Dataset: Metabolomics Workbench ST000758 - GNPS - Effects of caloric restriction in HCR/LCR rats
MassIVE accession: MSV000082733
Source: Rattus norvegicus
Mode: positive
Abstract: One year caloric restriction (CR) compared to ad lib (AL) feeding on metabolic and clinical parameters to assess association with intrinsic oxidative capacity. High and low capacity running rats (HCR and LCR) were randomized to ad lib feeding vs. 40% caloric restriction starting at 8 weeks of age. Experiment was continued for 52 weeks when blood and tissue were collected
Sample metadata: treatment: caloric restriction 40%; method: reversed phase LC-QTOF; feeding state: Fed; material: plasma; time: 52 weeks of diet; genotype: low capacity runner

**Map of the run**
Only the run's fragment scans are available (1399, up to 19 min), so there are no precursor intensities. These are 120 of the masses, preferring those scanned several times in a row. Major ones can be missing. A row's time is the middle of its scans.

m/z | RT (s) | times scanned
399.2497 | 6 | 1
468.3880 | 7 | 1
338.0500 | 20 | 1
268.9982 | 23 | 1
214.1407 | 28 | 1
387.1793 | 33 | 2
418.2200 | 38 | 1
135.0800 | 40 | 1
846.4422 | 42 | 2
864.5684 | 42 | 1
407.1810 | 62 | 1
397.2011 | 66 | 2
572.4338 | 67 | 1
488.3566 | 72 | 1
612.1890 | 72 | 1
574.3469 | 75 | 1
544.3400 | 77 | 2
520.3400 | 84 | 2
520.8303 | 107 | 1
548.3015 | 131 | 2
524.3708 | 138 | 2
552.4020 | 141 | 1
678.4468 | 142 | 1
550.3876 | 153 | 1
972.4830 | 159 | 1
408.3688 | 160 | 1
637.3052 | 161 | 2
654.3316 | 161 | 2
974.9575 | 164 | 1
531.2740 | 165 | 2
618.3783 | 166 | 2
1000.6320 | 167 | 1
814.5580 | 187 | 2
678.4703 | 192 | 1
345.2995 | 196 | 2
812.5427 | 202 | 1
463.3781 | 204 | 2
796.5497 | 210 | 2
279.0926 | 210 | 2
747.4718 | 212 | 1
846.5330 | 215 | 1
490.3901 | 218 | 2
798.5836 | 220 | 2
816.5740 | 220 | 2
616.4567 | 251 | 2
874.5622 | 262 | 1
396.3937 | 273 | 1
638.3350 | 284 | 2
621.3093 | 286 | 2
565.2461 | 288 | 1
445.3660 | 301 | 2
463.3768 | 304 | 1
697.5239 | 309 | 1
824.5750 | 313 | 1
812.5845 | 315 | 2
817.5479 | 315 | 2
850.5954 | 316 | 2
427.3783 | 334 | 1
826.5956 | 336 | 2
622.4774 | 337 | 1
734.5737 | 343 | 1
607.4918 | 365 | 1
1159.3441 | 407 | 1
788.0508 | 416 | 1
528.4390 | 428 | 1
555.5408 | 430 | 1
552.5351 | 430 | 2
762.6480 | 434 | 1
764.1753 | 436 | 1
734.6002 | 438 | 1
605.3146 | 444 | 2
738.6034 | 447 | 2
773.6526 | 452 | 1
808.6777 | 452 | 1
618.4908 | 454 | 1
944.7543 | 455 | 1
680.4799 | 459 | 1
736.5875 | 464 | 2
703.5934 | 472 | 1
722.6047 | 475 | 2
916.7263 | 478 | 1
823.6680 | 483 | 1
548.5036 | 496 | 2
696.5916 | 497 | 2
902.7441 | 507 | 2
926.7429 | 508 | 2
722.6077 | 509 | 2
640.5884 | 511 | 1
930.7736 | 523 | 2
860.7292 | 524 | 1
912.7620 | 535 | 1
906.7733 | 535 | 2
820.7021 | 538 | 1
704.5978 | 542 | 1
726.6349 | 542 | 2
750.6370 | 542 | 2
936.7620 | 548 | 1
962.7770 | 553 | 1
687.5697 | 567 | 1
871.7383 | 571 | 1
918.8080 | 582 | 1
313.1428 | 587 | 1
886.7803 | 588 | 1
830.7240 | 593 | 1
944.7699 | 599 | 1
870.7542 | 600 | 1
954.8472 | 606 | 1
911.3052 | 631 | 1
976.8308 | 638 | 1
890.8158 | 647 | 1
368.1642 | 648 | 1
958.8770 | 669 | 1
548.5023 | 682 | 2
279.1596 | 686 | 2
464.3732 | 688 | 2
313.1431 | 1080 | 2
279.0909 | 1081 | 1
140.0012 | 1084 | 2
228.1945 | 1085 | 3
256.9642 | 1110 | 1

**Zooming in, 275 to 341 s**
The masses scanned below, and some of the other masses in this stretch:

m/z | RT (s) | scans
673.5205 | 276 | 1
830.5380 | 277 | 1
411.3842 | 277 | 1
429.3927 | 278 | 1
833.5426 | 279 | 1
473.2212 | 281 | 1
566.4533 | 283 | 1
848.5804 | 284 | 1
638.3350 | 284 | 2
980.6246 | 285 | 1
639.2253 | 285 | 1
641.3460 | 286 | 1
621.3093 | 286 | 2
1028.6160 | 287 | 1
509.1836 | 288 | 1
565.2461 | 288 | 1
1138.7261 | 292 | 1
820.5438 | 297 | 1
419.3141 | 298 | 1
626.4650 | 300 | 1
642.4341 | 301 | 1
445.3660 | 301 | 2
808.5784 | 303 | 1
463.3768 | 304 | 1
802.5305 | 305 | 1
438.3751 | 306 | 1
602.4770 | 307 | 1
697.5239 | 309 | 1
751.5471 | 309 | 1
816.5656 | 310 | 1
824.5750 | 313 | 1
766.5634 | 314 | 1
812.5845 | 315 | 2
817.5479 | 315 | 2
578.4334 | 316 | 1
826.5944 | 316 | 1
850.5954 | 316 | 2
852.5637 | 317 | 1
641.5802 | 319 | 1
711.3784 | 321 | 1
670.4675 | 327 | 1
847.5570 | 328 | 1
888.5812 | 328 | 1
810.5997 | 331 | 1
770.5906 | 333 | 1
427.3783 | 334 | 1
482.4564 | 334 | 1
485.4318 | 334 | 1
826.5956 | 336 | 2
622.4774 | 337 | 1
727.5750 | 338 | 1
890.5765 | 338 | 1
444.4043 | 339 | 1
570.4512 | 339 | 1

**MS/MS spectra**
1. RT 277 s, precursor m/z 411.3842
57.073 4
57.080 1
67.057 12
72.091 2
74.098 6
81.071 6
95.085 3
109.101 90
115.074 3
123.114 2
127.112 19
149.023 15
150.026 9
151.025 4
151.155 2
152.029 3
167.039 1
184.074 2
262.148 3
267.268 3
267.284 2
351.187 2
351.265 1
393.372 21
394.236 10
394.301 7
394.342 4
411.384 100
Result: Best ion formula, uncertain: C26H51O3+. This scan alone may not settle the call. Estimated probability 0.74.
Annotated peaks: m/z 411.384 precursor; m/z 393.372 C26H49O2+; m/z 127.112 C8H15O+; m/z 109.101 C8H13+; m/z 81.071 C6H9+
Possible structures for C26H50O3 [M+H]+ (probability): 6-(oxiran-2-yl)hexyl octadecanoate, CCCCCCCCCCCCCCCCCC(=O)OCCCCCCC1CO1 0.07; 5-(6-oxotridecan-5-yloxy)tridecan-6-one, CCCCCCCC(=O)C(CCCC)OC(CCCC)C(=O)CCCCCCC 0.03; other 0.90

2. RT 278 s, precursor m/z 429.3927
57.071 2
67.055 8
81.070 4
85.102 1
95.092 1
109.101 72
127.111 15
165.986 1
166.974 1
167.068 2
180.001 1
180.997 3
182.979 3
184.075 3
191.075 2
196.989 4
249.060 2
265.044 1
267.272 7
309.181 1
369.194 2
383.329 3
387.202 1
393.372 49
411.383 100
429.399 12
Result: C26H53O4+; most likely C26H52O4 as [M+H]+. No structure assigned. Estimated probability 0.99.
Annotated peaks: m/z 429.399 precursor; m/z 411.383 C26H51O3+; m/z 393.372 C26H49O2+; m/z 127.111 C8H15O+; m/z 109.101 C8H13+; m/z 81.070 C6H9+

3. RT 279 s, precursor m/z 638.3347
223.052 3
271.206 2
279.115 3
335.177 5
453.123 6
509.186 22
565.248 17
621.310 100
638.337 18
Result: Best ion formula, uncertain: C33H54NO7P2+. Estimated probability 0.59.
Annotated peaks: m/z 638.337 precursor; m/z 621.310 C33H51O7P2+; m/z 565.248 C29H43O7P2+; m/z 509.186 C25H35O7P2+; m/z 453.123 C21H27O7P2+
Possible structures for C33H50O7P2 [M+NH4]+ (probability): CC(C)(C)c1ccc(OP2OCC3(CO2)COP(=O)(Oc2ccc(C(C)(C)C)cc2C(C)(C)C)OC3)c(C(C)(C)C)c1 0.39; other 0.61

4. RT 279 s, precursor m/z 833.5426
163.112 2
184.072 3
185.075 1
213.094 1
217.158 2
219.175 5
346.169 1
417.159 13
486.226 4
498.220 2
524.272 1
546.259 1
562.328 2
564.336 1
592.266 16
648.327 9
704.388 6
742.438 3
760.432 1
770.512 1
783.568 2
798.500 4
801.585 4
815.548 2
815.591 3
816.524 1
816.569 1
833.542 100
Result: Best ion formula, uncertain: C44H79N2NaO9P+. This ion alone may not settle the call. Estimated probability 0.55.
Annotated peaks: m/z 833.542 precursor; m/z 770.512 C43H74NNaO7P+; m/z 704.388 C36H60NNaO9P+; m/z 648.327 C32H52NNaO9P+; m/z 592.266 C28H44NNaO9P+; m/z 219.175 C15H23O+; m/z 217.158 C15H21O+; m/z 163.112 C11H15O+

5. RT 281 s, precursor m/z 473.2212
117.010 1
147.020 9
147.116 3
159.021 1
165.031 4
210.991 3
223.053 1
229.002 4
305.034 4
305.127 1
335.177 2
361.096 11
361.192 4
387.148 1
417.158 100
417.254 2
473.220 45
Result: Candidate ion formulas, none certain: C23H39O6P2+ 0.30. Mass differences fit C4H8 to 417.158.

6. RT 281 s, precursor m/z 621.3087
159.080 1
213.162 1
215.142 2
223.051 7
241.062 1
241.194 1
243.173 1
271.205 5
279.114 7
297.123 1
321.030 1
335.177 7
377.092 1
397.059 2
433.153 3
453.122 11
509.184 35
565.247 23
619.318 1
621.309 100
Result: C33H51O7P2+; most likely C33H50O7P2 as [M+H]+. No structure assigned. Estimated probability 0.94.
Annotated peaks: m/z 621.309 precursor; m/z 565.247 C29H43O7P2+; m/z 509.184 C25H35O7P2+; m/z 453.122 C21H27O7P2+; m/z 433.153 C19H31O7P2+; m/z 397.059 C17H19O7P2+; m/z 271.205 C19H27O+; m/z 215.142 C15H19O+

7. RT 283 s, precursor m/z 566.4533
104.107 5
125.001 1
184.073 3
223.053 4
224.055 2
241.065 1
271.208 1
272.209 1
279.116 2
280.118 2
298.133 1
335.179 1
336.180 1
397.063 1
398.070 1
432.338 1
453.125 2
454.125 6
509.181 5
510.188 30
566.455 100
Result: Best ion formula, uncertain: C30H65NO6P+.

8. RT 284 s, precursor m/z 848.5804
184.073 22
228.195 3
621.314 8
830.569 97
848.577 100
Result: Likely the lipid PC 40:7;O (C48H82NO9P, [M+H]+). Estimated probability 0.85.
Annotated peaks: m/z 848.577 precursor; m/z 830.569 C48H81NO8P+; m/z 184.073 C5H15NO4P+

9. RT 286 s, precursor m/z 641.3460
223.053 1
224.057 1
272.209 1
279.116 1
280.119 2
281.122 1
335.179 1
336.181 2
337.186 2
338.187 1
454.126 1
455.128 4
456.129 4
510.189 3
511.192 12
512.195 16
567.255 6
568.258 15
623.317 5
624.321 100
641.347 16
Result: Mass differences fit NH3 to 624.321.

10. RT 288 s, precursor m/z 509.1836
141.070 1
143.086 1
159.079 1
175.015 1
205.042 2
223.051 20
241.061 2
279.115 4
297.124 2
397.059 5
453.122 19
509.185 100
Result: Reads as metal adduct ion. Estimated probability 0.66.

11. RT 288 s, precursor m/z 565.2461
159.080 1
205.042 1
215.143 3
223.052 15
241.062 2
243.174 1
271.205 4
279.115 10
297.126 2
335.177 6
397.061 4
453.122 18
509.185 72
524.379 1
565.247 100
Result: Best ion formula, uncertain: C29H43O7P2+. Estimated probability 0.58.
Annotated peaks: m/z 565.247 precursor; m/z 509.185 C25H35O7P2+; m/z 453.122 C21H27O7P2+; m/z 397.061 C17H19O7P2+; m/z 279.115 C15H20O3P+; m/z 271.205 C19H27O+; m/z 223.052 C11H12O3P+

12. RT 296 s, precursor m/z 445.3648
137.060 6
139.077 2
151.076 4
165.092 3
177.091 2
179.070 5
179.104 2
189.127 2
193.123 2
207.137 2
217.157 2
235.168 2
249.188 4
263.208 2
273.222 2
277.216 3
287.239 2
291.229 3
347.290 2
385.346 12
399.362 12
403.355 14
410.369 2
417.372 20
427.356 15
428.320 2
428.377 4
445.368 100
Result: Ion formula C29H49O3+; adduct and structure open. Estimated probability 0.97.
Annotated peaks: m/z 445.368 precursor; m/z 427.356 C29H47O2+; m/z 417.372 C28H49O2+; m/z 399.362 C28H47O+; m/z 385.346 C27H45O+; m/z 287.239 C20H31O+; m/z 277.216 C18H29O2+; m/z 273.222 C19H29O+; m/z 207.137 C13H19O2+; m/z 193.123 C12H17O2+; m/z 189.127 C13H17O+; m/z 179.070 C10H11O3+; m/z 177.091 C11H13O2+; m/z 165.092 C10H13O2+; m/z 151.076 C9H11O2+; m/z 137.060 C8H9O2+
Possible structures for C29H48O3 [M+H]+ (probability): CC(=O)Oc1cc(C)c2c(c1)CCC(C)(CCCC(C)CCCC(C)CCCC(C)C)O2 0.17; CC(=CCC1=C(C)C(=O)C2(C)OC2(C)C1=O)CCCC(C)CCCC(C)CCCC(C)C 0.05; Cc1c(C)c2c(c(C)c1O)CC(=O)C(C)(CCCC(C)CCCC(C)CCCC(C)C)O2 0.03; other 0.75

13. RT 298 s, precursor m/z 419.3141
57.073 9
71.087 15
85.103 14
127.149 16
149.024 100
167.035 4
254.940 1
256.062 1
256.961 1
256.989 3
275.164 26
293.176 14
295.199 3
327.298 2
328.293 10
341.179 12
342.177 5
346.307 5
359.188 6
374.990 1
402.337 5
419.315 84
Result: Tentatively Diisononyl phthalate, CC(C)CCCCCCOC(=O)c1ccccc1C(=O)OCCCCCCC(C)C or a related isomer (C26H42O4, [M+H]+). This scan alone may not settle the call. Estimated probability 0.59.
Annotated peaks: m/z 419.315 precursor; m/z 293.176 C17H25O4+; m/z 275.164 C17H23O3+; m/z 167.035 C8H7O4+; m/z 149.024 C8H5O3+; m/z 127.149 C9H19+
Possible structures for C26H42O4 [M+H]+ (probability): Diisononyl phthalate, CC(C)CCCCCCOC(=O)c1ccccc1C(=O)OCCCCCCC(C)C 0.36; Bis(3,5,5-trimethylhexyl) phthalate, CC(CCOC(=O)c1ccccc1C(=O)OCCC(C)CC(C)(C)C)CC(C)(C)C 0.08; Dinonyl phthalate, CCCCCCCCCOC(=O)c1ccccc1C(=O)OCCCCCCCCC 0.03; bis(3,4,4-trimethylhexyl) benzene-1,2-dicarboxylate, CCC(C)(C)C(C)CCOC(=O)c1ccccc1C(=O)OCCC(C)C(C)(C)CC 0.03; bis(4,5,5-trimethylhexyl) benzene-1,2-dicarboxylate, CC(CCCOC(=O)c1ccccc1C(=O)OCCCC(C)C(C)(C)C)C(C)(C)C 0.03; other 0.47

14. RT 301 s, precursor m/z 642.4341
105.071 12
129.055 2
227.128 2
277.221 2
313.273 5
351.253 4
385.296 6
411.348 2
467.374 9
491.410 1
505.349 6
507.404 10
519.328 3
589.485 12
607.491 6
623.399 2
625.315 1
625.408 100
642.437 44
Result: Candidate ion formulas, none certain: C33H60N3O9+ 0.21; C36H61NNaO7+ 0.21. Mass differences fit NH3 to 625.408. By mass alone: 105.071 C8H9+.

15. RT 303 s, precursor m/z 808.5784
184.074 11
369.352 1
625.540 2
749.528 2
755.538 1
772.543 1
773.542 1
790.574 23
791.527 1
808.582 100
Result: C46H83NO8P+; most likely C46H82NO8P as [M+H]+. No structure assigned. Estimated probability 0.82.
Annotated peaks: m/z 808.582 precursor; m/z 790.574 C46H81NO7P+; m/z 184.074 C5H15NO4P+

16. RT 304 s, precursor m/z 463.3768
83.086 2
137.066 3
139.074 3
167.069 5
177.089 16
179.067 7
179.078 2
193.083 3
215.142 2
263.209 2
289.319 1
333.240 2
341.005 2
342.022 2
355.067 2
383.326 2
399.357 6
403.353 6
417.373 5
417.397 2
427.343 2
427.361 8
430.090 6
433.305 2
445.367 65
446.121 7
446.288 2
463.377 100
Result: C29H51O4+; most likely C29H50O4 as [M+H]+. No structure assigned. This scan alone may not settle the call. Estimated probability 0.71.
Annotated peaks: m/z 463.377 precursor; m/z 445.367 C29H49O3+; m/z 417.373 C28H49O2+
Possible structures for C29H50O4 [M+H]+ (probability): Alpha-Tocospiro A, CC(=O)C1(O)C(C)=C(C)C(=O)C12CCC(C)(CCCC(C)CCCC(C)CCCC(C)C)O2 0.20; CC(=O)C12OC(C)(CCCC(C)CCCC(C)CCCC(C)C)CCC1(O)C(=O)C(C)=C2C 0.08; CC1=C2CCC(C)(CCCC(C)CCCC(C)CCCC(C)C)OC23OC3(C)C(C)(O)C1=O 0.06; other 0.66

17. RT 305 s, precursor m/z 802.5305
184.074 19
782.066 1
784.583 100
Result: Best ion formula, uncertain: C46H77NO8P+. Some main peaks are unassigned, so the spectrum may be mixed.

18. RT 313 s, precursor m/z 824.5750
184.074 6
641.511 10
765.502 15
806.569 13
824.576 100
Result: Best ion formula, uncertain: C46H83NO9P+. Estimated probability 0.59.
Annotated peaks: m/z 824.576 precursor; m/z 806.569 C46H81NO8P+; m/z 184.074 C5H15NO4P+

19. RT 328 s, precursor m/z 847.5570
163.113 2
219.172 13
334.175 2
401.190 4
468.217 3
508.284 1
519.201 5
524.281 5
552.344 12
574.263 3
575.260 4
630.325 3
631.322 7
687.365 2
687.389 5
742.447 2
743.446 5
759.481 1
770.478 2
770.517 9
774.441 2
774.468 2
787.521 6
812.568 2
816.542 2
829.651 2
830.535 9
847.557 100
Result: Mass differences fit NH3 to 830.535. By mass alone: 163.113 C11H15O+.

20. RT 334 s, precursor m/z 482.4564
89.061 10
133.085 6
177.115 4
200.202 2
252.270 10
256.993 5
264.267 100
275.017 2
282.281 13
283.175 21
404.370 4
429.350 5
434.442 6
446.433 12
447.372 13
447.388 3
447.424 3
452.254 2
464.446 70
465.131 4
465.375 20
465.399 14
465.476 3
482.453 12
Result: The fragments point to ceramide: Cer 18:1;O2/12:0, C30H59NO3, [M+H]+.
Annotated peaks: m/z 482.453 precursor; m/z 464.446 C30H58NO2+; m/z 282.281 C18H36NO+; m/z 252.270 C17H34N+

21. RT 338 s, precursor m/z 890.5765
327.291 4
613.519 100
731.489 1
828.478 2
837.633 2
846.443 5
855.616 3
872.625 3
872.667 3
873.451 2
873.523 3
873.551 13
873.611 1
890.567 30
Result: PI 37:4, C46H81O13P, [M+NH4]+; phosphatidylinositol by its class-specific fragments.
Annotated peaks: m/z 890.567 precursor; m/z 873.551 C46H82O13P+; m/z 613.519 C40H69O4+

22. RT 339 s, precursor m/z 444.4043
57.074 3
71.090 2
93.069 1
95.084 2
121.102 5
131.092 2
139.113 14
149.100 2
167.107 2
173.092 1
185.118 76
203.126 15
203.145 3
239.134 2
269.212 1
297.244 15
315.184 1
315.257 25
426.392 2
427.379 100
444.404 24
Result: Ion formula C26H54NO4+; adduct and structure open. This ion alone may not settle the call. Estimated probability 0.94.
Annotated peaks: m/z 444.404 precursor; m/z 427.379 C26H51O4+; m/z 185.118 C10H17O3+; m/z 121.102 C9H13+

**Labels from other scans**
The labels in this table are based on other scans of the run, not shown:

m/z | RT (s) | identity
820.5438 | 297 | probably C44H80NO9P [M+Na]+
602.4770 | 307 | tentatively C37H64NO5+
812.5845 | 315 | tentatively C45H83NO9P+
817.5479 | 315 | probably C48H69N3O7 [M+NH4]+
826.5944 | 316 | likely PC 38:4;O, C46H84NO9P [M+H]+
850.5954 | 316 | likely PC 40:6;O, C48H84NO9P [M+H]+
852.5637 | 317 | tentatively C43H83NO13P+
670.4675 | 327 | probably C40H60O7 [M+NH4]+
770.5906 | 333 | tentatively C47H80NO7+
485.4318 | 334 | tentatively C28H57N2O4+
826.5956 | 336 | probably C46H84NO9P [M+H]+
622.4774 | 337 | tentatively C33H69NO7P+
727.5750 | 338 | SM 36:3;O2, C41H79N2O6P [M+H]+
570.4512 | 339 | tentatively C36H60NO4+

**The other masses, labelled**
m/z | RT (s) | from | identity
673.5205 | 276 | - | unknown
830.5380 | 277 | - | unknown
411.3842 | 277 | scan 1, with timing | probably [M+H-H2O]+ of the molecule that gives 429.3927 (C26H52O4)
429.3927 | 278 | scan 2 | probably C26H52O4 [M+H]+
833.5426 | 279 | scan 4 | tentatively C44H79N2NaO9P+
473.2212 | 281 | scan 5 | unknown
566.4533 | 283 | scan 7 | tentatively C30H65NO6P+
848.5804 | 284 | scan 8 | likely PC 40:7;O, C48H82NO9P [M+H]+
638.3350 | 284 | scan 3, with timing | probably [M+NH4]+ of the molecule that gives 621.3093 (C33H50O7P2)
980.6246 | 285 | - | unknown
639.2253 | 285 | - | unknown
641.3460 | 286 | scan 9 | unknown
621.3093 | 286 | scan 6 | probably C33H50O7P2 [M+H]+
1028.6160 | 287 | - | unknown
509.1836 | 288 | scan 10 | probably a metal adduct ion
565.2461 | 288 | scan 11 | tentatively C29H43O7P2+
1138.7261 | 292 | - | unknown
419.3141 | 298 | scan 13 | tentatively Diisononyl phthalate or an isomer, C26H42O4 [M+H]+, usually a lab contaminant
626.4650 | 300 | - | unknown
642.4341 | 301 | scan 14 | unknown
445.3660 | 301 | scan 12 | C29H49O3+
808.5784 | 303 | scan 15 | probably C46H82NO8P [M+H]+
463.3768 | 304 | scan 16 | probably C29H50O4 [M+H]+
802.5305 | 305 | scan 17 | tentatively C46H77NO8P+ (the spectrum may be mixed)
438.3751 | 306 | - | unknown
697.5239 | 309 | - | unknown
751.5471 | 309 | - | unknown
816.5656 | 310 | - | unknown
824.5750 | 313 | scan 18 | tentatively C46H83NO9P+
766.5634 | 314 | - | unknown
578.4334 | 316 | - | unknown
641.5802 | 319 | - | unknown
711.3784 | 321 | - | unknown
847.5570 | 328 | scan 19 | unknown
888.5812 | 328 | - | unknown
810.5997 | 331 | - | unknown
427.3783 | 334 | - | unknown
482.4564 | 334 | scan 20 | Cer 18:1;O2/12:0, C30H59NO3 [M+H]+
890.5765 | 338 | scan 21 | PI 37:4, C46H81O13P [M+NH4]+
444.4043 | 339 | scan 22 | probably C26H54NO4+

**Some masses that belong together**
- At 278 s, 2 masses probably come from one molecule, C26H52O4: 429.3927 [M+H]+ and 411.3842 [M+H-H2O]+.
- At 286 s, 2 masses probably come from one molecule, C33H50O7P2: 621.3093 [M+H]+ and 638.3350 [M+NH4]+.